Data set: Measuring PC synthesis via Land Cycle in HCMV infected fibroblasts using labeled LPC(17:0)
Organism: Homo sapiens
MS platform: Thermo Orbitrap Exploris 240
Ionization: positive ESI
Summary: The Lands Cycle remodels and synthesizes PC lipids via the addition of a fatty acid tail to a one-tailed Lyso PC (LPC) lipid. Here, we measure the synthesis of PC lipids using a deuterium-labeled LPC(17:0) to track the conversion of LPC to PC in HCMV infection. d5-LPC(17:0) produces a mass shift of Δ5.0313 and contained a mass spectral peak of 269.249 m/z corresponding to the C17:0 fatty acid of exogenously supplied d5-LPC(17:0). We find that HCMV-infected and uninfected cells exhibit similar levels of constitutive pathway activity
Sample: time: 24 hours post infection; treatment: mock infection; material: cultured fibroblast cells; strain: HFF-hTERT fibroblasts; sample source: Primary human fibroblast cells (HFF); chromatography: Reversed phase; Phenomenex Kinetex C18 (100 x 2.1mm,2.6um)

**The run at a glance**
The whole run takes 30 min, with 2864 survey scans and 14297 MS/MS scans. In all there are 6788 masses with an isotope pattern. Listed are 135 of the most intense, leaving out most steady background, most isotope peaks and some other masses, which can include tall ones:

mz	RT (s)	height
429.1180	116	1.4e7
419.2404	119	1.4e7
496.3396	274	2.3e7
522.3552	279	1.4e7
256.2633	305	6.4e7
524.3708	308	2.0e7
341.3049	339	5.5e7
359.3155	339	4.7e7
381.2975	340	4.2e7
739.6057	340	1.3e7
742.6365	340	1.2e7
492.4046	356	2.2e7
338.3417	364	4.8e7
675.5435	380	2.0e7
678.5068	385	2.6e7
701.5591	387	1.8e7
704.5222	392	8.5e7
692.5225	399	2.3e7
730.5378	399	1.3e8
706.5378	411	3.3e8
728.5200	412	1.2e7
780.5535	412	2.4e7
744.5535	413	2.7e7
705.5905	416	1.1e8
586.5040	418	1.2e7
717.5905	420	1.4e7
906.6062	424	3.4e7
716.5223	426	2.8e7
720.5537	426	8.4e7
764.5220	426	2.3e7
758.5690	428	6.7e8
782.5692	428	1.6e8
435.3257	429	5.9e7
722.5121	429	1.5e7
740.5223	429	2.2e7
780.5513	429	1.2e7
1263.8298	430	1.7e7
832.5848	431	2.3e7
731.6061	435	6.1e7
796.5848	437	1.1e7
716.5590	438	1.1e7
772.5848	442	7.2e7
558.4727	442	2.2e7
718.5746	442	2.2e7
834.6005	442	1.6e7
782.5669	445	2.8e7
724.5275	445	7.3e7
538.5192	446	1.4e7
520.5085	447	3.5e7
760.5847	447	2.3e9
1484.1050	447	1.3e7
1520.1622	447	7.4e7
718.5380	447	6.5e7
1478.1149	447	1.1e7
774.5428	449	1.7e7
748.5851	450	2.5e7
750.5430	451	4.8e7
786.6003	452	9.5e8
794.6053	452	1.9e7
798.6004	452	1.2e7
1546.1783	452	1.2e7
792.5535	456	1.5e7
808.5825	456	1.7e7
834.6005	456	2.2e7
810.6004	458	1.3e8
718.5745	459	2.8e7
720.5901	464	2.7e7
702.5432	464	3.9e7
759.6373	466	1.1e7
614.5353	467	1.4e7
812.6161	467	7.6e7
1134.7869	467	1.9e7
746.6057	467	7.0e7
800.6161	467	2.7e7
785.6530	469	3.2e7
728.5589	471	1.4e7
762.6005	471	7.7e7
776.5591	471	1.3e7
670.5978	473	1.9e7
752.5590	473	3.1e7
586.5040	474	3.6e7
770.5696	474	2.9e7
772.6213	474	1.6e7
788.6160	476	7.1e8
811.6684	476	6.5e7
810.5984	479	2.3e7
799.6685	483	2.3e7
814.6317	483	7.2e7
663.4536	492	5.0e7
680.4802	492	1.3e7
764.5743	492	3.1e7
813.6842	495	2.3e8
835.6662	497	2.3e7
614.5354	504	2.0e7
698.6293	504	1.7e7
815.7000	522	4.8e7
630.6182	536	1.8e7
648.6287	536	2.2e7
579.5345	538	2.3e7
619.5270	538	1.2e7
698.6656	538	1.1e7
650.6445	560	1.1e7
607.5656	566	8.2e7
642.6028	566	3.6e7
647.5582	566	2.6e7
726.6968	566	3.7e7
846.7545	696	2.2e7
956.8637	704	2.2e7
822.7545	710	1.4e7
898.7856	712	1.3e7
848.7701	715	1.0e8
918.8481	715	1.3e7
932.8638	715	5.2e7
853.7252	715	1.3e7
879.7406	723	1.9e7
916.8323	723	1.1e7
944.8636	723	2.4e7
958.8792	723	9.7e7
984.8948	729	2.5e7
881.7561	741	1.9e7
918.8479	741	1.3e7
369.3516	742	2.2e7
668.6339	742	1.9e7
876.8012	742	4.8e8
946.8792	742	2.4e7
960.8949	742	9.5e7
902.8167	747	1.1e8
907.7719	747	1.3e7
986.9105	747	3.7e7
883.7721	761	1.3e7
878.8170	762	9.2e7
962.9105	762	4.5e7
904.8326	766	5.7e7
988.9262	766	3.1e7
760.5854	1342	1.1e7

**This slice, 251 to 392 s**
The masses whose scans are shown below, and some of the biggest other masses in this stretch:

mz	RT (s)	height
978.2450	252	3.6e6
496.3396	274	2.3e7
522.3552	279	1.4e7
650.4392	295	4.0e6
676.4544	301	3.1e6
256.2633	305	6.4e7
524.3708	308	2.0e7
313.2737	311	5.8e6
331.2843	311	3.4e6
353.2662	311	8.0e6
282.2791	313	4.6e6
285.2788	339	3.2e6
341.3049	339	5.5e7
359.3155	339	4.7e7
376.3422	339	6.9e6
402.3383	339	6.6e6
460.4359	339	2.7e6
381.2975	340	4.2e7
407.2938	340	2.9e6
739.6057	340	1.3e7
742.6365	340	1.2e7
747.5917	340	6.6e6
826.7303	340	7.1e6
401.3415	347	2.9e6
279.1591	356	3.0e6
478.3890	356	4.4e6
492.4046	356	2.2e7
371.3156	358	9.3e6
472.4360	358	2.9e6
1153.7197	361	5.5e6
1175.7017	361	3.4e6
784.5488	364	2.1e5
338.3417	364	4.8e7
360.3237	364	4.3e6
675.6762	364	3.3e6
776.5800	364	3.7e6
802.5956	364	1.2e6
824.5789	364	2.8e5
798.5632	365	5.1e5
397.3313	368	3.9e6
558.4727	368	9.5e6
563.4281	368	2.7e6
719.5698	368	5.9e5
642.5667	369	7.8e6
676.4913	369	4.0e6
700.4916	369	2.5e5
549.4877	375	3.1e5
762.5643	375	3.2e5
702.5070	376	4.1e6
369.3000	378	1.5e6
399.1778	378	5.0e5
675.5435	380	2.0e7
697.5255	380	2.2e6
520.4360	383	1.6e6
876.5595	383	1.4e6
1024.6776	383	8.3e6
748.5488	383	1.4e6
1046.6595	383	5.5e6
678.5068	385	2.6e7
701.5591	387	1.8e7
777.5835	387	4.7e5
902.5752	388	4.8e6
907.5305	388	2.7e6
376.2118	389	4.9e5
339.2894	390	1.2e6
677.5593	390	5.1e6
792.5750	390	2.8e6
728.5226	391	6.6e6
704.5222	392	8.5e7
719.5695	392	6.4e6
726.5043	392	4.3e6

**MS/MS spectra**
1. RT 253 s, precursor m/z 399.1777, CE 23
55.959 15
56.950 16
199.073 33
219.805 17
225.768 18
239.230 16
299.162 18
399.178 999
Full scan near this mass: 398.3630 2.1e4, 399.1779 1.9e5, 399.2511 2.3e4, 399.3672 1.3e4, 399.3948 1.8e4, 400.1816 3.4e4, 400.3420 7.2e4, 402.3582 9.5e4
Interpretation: Ion formula probably C21H28NaO6+. This scan alone may not settle the call.

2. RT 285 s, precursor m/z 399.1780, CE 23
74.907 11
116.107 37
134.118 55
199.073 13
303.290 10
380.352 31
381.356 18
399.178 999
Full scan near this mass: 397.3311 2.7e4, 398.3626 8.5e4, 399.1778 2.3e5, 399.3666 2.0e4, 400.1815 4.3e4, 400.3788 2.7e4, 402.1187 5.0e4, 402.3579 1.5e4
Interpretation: Ion formula probably C21H28NaO6+. This ion alone may not settle the call.

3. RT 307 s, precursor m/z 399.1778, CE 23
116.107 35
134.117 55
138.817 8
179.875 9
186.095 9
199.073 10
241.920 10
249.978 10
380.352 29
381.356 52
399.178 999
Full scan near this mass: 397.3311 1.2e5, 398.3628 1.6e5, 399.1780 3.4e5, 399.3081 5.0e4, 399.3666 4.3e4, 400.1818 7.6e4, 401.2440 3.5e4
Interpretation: Formula: undetermined. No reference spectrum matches.

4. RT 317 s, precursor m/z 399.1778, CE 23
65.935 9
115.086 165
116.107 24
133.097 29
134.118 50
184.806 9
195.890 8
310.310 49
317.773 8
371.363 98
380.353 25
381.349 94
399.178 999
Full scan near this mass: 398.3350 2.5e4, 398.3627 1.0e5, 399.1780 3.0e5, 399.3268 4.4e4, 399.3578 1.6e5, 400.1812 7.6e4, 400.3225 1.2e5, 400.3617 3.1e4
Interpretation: Formula: undetermined. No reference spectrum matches.

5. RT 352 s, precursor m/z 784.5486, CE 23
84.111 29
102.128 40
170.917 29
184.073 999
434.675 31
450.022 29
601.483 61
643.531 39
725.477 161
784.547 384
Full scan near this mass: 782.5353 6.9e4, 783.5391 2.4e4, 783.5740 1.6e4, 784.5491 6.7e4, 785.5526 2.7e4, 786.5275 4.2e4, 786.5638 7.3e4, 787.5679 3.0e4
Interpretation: Ion formula probably C43H79NO9P+.
Assigned peaks: 784.547 precursor; 725.477 C40H70O9P+ loss of C3H9N; 601.483 C38H65O5+ loss of C5H14NO4P; 184.073 C5H15NO4P+; 102.128 C6H16N+

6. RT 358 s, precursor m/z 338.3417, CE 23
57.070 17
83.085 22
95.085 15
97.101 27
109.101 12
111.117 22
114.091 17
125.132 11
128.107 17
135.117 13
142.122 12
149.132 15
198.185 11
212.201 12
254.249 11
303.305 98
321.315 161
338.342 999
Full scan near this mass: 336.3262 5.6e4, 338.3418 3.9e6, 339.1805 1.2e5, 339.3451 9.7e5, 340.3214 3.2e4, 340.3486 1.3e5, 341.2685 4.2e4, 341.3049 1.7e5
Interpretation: Ion C22H44NO+, likely [M+H]+ of C22H43NO; structure open.
Assigned peaks: 338.342 precursor; 321.315 C22H41O+ loss of NH3; 303.305 C22H39+ loss of H2O + NH3; 254.249 C16H32NO+ loss of C6H12; 212.201 C13H26NO+ loss of C9H18; 198.185 C12H24NO+ loss of C10H20; 149.132 C11H17+; 142.122 C8H16NO+ loss of C14H28; 135.117 C10H15+; 128.107 C7H14NO+; 125.132 C9H17+; 114.091 C6H12NO+; 111.117 C8H15+; 109.101 C8H13+; 97.101 C7H13+; 95.085 C7H11+; 83.085 C6H11+; 57.070 C4H9+

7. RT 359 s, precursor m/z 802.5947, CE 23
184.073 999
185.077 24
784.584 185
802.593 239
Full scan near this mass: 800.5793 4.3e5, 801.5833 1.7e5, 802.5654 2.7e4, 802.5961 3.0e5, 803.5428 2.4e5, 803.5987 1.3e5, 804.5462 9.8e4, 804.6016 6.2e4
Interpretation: [M+H]+ of PC 36:2;O, C44H84NO9P.
Assigned peaks: 802.593 precursor; 784.584 C44H83NO8P+ loss of H2O; 184.073 C5H15NO4P+

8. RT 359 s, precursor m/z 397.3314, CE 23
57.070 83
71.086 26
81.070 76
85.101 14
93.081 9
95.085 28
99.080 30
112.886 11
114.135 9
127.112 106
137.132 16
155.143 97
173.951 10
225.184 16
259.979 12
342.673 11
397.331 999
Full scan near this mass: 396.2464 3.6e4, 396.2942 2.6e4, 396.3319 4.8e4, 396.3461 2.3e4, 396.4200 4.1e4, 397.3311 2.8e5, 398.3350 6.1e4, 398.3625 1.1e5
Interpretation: The ion is C24H45O4+. May be an in-source fragment.
Assigned peaks: 397.331 precursor; 225.184 C14H25O2+ loss of C10H20O2; 155.143 C10H19O+; 137.132 C10H17+; 127.112 C8H15O+; 99.080 C6H11O+; 95.085 C7H11+; 85.101 C6H13+; 81.070 C6H9+; 71.086 C5H11+; 57.070 C4H9+

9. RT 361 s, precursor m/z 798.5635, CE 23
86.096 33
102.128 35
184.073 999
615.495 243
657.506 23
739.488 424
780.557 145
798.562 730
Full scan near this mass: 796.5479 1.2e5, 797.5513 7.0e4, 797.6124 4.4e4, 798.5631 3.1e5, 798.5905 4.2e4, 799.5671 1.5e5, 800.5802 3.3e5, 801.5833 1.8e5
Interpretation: Ion formula probably C42H82NNaO9P+. Likely class: Glycerophospholipids. This ion alone may not settle the call.
Assigned peaks: 798.562 precursor; 739.488 C39H73NaO9P+ loss of C3H9N; 615.495 C37H68NaO5+ loss of C5H14NO4P

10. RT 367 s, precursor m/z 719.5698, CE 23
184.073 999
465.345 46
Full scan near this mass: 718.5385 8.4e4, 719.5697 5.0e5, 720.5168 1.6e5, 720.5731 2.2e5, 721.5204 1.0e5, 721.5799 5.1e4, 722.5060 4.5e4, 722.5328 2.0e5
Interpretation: Ion C39H80N2O7P+, likely [M+H]+ of C39H79N2O7P; structure open.
Assigned peaks: 465.345 C23H50N2O5P+; 184.073 C5H15NO4P+

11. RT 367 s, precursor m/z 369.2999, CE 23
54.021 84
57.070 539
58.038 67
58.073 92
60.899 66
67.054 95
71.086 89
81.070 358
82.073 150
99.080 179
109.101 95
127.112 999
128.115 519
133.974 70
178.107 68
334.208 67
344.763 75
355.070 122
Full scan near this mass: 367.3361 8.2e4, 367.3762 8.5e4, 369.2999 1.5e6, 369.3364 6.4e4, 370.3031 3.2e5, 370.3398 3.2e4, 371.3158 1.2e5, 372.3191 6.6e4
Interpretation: The ion is C22H41O4+. May be an in-source fragment.
Assigned peaks: 127.112 C8H15O+; 109.101 C8H13+; 99.080 C6H11O+; 81.070 C6H9+; 71.086 C5H11+; 67.054 C5H7+; 57.070 C4H9+

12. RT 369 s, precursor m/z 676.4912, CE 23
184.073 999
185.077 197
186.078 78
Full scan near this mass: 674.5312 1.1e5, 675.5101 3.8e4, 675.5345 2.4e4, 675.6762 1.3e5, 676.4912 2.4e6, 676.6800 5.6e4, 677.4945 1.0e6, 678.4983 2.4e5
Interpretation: PC 28:1, C36H70NO8P, [M+H]+; phosphatidylcholine by its class-specific fragments.
Assigned peaks: 184.073 C5H15NO4P+

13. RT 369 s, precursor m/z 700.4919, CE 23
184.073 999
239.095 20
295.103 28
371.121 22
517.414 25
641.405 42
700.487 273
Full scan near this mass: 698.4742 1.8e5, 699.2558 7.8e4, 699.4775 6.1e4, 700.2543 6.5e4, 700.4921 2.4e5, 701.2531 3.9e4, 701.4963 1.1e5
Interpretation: phosphatidylcholine; PC 30:3; C38H70NO8P; [M+H]+.
Assigned peaks: 700.487 precursor; 184.073 C5H15NO4P+

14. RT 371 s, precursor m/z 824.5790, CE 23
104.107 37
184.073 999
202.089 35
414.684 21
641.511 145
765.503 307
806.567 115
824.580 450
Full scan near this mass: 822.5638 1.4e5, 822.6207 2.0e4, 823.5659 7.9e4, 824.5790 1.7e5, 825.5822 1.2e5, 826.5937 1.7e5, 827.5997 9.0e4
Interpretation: Elutes with scan 7, and the two masses fit one molecule, C44H84NO9P, as [M+H]+ there and [M+Na]+ here. Without that clue: Likely the lipid PC 38:5;O (C46H82NO9P, [M+H]+).
Assigned peaks: 824.580 precursor; 806.567 C46H81NO8P+ loss of H2O; 641.511 C34H74O8P+ loss of C12H9NO; 184.073 C5H15NO4P+

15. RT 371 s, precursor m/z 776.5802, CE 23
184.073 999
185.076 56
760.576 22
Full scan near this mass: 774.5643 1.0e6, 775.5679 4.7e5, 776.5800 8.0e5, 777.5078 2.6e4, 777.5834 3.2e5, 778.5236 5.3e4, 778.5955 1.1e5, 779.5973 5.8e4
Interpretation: Likely the lipid PC 34:1;O (C42H82NO9P, [M+H]+).
Assigned peaks: 184.073 C5H15NO4P+

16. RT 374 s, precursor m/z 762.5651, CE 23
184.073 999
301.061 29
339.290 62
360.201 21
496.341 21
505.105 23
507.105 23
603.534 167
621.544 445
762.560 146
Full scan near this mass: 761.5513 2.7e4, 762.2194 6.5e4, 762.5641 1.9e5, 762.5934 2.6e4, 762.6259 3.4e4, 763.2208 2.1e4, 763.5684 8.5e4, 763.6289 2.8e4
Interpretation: The ion is C41H81NO9P+.
Assigned peaks: 762.560 precursor; 621.544 C39H73O5+ loss of C2H8NO4P; 603.534 C39H71O4+; 339.290 C21H39O3+; 184.073 C5H15NO4P+

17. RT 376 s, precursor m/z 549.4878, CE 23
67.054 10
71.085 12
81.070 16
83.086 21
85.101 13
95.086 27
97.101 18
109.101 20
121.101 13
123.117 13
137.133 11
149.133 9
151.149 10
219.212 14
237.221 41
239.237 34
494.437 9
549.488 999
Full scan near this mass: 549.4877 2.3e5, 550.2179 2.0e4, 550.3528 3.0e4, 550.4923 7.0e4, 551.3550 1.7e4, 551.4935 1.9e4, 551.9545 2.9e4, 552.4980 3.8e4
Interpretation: Ion C35H65O4+, likely [M+H-H2O]+ of C35H66O5; structure open.
Assigned peaks: 549.488 precursor; 239.237 C16H31O+; 237.221 C16H29O+; 151.149 C11H19+; 149.133 C11H17+; 137.133 C10H17+; 123.117 C9H15+; 121.101 C9H13+; 109.101 C8H13+; 97.101 C7H13+; 95.086 C7H11+; 85.101 C6H13+; 83.086 C6H11+; 81.070 C6H9+; 71.085 C5H11+; 67.054 C5H7+

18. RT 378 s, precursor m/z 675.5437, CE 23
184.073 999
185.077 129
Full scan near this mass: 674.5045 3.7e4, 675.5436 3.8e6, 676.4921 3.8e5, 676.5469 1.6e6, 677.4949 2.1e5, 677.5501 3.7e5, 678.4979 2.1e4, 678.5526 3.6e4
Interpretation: Ion C37H76N2O6P+, likely [M+H]+ of C37H75N2O6P; structure open.
Assigned peaks: 184.073 C5H15NO4P+

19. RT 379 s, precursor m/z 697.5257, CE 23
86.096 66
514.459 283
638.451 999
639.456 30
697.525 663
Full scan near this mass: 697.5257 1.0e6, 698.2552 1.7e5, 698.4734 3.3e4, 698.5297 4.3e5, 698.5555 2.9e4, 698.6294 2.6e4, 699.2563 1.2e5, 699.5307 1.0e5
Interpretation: Elutes with scan 18, and the two masses fit one molecule, C37H75N2O6P, as [M+H]+ there and [M+Na]+ here. [M+Na]+ of SM 32:1;O2, C37H75N2O6P.
Assigned peaks: 697.525 precursor; 638.451 C34H66NNaO6P+ loss of C3H9N; 514.459 C32H61NNaO2+ loss of C5H14NO4P; 86.096 C5H12N+

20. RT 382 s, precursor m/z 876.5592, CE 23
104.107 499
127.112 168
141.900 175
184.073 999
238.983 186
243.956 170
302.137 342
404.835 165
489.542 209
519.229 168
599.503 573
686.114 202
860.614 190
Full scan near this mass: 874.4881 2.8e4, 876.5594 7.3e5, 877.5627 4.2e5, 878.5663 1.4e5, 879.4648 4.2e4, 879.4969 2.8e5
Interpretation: The ion is C45H83NO13P+. This ion alone may not settle the call.
Assigned peaks: 599.503 C39H67O4+; 302.137 C10H25NO7P+; 184.073 C5H15NO4P+; 127.112 C8H15O+; 104.107 C5H14NO+

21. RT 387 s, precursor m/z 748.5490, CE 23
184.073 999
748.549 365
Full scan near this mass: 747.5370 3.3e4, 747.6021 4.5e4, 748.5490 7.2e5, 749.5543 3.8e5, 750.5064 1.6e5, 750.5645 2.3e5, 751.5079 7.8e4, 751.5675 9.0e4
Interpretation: Ion C40H79NO9P+, likely [M+H]+ of C40H78NO9P; structure open. This scan alone may not settle the call.
Assigned peaks: 748.549 precursor; 184.073 C5H15NO4P+

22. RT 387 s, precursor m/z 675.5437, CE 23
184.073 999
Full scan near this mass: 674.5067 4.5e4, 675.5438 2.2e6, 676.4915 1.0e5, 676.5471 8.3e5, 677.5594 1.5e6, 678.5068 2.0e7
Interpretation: Comes out with scan 19, and the two masses fit one molecule, C37H75N2O6P, as [M+Na]+ there and [M+H]+ here. That would make the ion C37H76N2O6P+.
Assigned peaks: 184.073 C5H15NO4P+

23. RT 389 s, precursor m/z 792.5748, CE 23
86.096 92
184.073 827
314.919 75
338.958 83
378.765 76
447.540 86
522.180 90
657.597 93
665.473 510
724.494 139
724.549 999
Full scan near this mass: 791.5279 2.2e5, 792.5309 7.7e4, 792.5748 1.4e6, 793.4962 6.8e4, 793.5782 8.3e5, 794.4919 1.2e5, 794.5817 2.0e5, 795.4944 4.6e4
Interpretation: Ion formula probably C42H83NO10P+. Likely class: Glycerophospholipids.
Assigned peaks: 724.549 C38H79NO9P+ loss of C4H4O; 184.073 C5H15NO4P+; 86.096 C5H12N+

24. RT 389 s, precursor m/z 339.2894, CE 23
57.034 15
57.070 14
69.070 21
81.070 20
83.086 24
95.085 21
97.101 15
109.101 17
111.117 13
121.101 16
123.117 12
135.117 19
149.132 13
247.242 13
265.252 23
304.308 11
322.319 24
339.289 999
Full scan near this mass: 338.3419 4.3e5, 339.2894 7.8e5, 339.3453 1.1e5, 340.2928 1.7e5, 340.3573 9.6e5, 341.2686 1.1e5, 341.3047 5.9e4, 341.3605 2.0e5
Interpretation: The ion is C21H39O3+.
Assigned peaks: 339.289 precursor; 265.252 C18H33O+ loss of C3H6O2; 247.242 C18H31+ loss of C3H8O3; 149.132 C11H17+ loss of C10H22O3; 135.117 C10H15+; 123.117 C9H15+; 121.101 C9H13+; 111.117 C8H15+; 109.101 C8H13+; 97.101 C7H13+; 95.085 C7H11+; 83.086 C6H11+; 81.070 C6H9+; 69.070 C5H9+; 57.070 C4H9+; 57.034 C3H5O+

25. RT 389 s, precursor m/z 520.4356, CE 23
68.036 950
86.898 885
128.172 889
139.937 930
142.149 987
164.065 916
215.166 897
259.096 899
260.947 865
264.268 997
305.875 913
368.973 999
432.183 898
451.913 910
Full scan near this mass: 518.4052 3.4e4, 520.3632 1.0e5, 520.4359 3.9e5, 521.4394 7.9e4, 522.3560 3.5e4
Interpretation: Ion formula probably C32H58NO4+. This scan alone may not settle the call. Some main peaks are unassigned, so the spectrum may be mixed.

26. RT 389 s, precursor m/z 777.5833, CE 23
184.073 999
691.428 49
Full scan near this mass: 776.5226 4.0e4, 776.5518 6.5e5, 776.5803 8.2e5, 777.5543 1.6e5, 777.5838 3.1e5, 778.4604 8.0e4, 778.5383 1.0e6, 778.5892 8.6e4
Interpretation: Tentatively the lipid PC 34:1;O (C42H82NO9P, [M+H]+). The selected precursor is its M+1 isotope peak.

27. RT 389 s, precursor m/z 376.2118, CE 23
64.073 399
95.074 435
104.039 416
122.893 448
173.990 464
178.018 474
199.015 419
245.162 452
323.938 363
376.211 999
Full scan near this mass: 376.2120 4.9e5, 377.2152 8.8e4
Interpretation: Ion formula probably C21H30NO5+. This ion alone may not settle the call. Some main peaks are unassigned, so the spectrum may be mixed.

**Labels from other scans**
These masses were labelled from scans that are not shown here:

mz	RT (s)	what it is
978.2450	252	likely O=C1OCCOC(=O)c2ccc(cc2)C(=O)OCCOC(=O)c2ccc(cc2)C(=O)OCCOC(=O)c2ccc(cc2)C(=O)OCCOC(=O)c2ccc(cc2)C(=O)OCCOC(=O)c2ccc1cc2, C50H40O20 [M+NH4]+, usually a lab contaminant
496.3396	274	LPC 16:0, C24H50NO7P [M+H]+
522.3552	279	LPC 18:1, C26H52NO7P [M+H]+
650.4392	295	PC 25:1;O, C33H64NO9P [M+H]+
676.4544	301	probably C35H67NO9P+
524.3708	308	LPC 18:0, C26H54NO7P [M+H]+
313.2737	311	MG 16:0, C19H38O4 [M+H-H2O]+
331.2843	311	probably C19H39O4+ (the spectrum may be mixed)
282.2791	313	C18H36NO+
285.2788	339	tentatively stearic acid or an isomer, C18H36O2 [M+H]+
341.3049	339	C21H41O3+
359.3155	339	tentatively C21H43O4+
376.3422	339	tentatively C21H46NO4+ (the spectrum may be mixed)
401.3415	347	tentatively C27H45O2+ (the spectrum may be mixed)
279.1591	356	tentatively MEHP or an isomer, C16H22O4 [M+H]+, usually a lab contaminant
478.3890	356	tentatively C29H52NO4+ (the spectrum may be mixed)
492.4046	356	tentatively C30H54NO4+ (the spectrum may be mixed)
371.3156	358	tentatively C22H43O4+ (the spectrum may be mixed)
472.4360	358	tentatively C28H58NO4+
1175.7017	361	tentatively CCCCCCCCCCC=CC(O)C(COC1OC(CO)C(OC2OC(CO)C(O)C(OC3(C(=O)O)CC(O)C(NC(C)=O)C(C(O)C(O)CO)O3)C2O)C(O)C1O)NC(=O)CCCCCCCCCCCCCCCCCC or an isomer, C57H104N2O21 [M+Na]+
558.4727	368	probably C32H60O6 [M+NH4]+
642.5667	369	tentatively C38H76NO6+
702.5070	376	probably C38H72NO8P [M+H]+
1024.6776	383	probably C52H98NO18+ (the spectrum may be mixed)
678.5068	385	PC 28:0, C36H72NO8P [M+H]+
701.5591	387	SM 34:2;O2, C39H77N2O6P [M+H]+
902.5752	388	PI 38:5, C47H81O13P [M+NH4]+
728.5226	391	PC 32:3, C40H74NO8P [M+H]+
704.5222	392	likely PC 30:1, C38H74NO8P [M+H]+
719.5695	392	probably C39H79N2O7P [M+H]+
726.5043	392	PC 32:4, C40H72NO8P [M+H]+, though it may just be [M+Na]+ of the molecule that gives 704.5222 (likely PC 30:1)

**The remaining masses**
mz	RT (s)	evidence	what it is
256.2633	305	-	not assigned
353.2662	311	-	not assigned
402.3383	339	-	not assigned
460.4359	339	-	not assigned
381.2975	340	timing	probably [M+Na]+ of the molecule that gives 359.3155 (tentatively C21H42O4)
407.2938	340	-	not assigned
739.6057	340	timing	probably [2M+Na]+ of the molecule that gives 359.3155 (tentatively C21H42O4)
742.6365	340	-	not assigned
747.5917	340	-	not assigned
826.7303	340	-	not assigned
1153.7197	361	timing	probably [M+H]+ of the molecule that gives 1175.7017 (C57H104N2O21)
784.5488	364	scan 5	tentatively C43H79NO9P+
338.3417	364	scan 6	probably C22H43NO [M+H]+
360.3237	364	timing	probably [M+Na]+ of the molecule that gives 338.3417 (C22H43NO)
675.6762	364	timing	probably [2M+H]+ of the molecule that gives 338.3417 (C22H43NO)
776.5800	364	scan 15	likely PC 34:1;O, C42H82NO9P [M+H]+
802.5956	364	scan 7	PC 36:2;O, C44H84NO9P [M+H]+
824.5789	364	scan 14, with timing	likely PC 38:5;O, C46H82NO9P [M+H]+, though it may just be [M+Na]+ of the molecule that gives 802.5956 (PC 36:2;O)
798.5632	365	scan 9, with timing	probably [M+Na]+ of the molecule that gives 776.5800 (likely PC 34:1;O)
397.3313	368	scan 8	C24H45O4+
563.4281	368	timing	probably [M+Na]+ of the molecule that gives 558.4727 (C32H60O6)
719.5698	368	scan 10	probably C39H79N2O7P [M+H]+
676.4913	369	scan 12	PC 28:1, C36H70NO8P [M+H]+
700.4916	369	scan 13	PC 30:3, C38H70NO8P [M+H]+
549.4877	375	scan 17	probably C35H66O5 [M+H-H2O]+
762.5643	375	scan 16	C41H81NO9P+
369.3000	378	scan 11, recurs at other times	C22H41O4+ (perhaps background, or a peak's tail)
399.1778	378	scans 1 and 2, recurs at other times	tentatively C21H28NaO6+ (perhaps background, or a peak's tail)
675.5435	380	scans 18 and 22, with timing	probably [M+H]+ of the molecule that gives 697.5255 (SM 32:1;O2)
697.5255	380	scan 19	SM 32:1;O2, C37H75N2O6P [M+Na]+
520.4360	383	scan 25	tentatively C32H58NO4+ (the spectrum may be mixed)
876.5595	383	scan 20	probably C45H83NO13P+
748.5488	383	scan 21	probably C40H78NO9P [M+H]+
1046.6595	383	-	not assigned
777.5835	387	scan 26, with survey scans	probably an isotope peak of 776.5799
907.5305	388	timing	probably [M+Na]+ of the molecule that gives 902.5752 (PI 38:5)
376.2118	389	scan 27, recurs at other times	tentatively C21H30NO5+ (the spectrum may be mixed) (perhaps background, or a peak's tail)
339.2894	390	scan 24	C21H39O3+
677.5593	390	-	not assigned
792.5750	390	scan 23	tentatively C42H83NO10P+

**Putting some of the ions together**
- At 339 s, 3 masses probably come from one molecule, C21H42O4: 359.3155 [M+H]+, 381.2975 [M+Na]+ and 739.6057 [2M+Na]+.
- At 361 s, 2 masses probably come from one molecule, tentatively CCCCCCCCCCC=CC(O)C(COC1OC(CO)C(OC2OC(CO)C(O)C(OC3(C(=O)O)CC(O)C(NC(C)=O)C(C(O)C(O)CO)O3)C2O)C(O)C1O)NC(=O)CCCCCCCCCCCCCCCCCC or an isomer (C57H104N2O21): 1175.7017 [M+Na]+ and 1153.7197 [M+H]+.
- At 364 s, 2 masses probably come from one molecule, likely PC 34:1;O (C42H82NO9P): 776.5800 [M+H]+ and 798.5632 [M+Na]+.
- At 364 s, 3 masses probably come from one molecule, C22H43NO: 338.3417 [M+H]+, 360.3237 [M+Na]+ and 675.6762 [2M+H]+.
- At 368 s, 2 masses probably come from one molecule, C32H60O6: 558.4727 [M+NH4]+ and 563.4281 [M+Na]+.
- At 380 s, 2 masses probably come from one molecule, SM 32:1;O2 (C37H75N2O6P): 697.5255 [M+Na]+ and 675.5435 [M+H]+.
- At 388 s, 2 masses probably come from one molecule, PI 38:5 (C47H81O13P): 902.5752 [M+NH4]+ and 907.5305 [M+Na]+.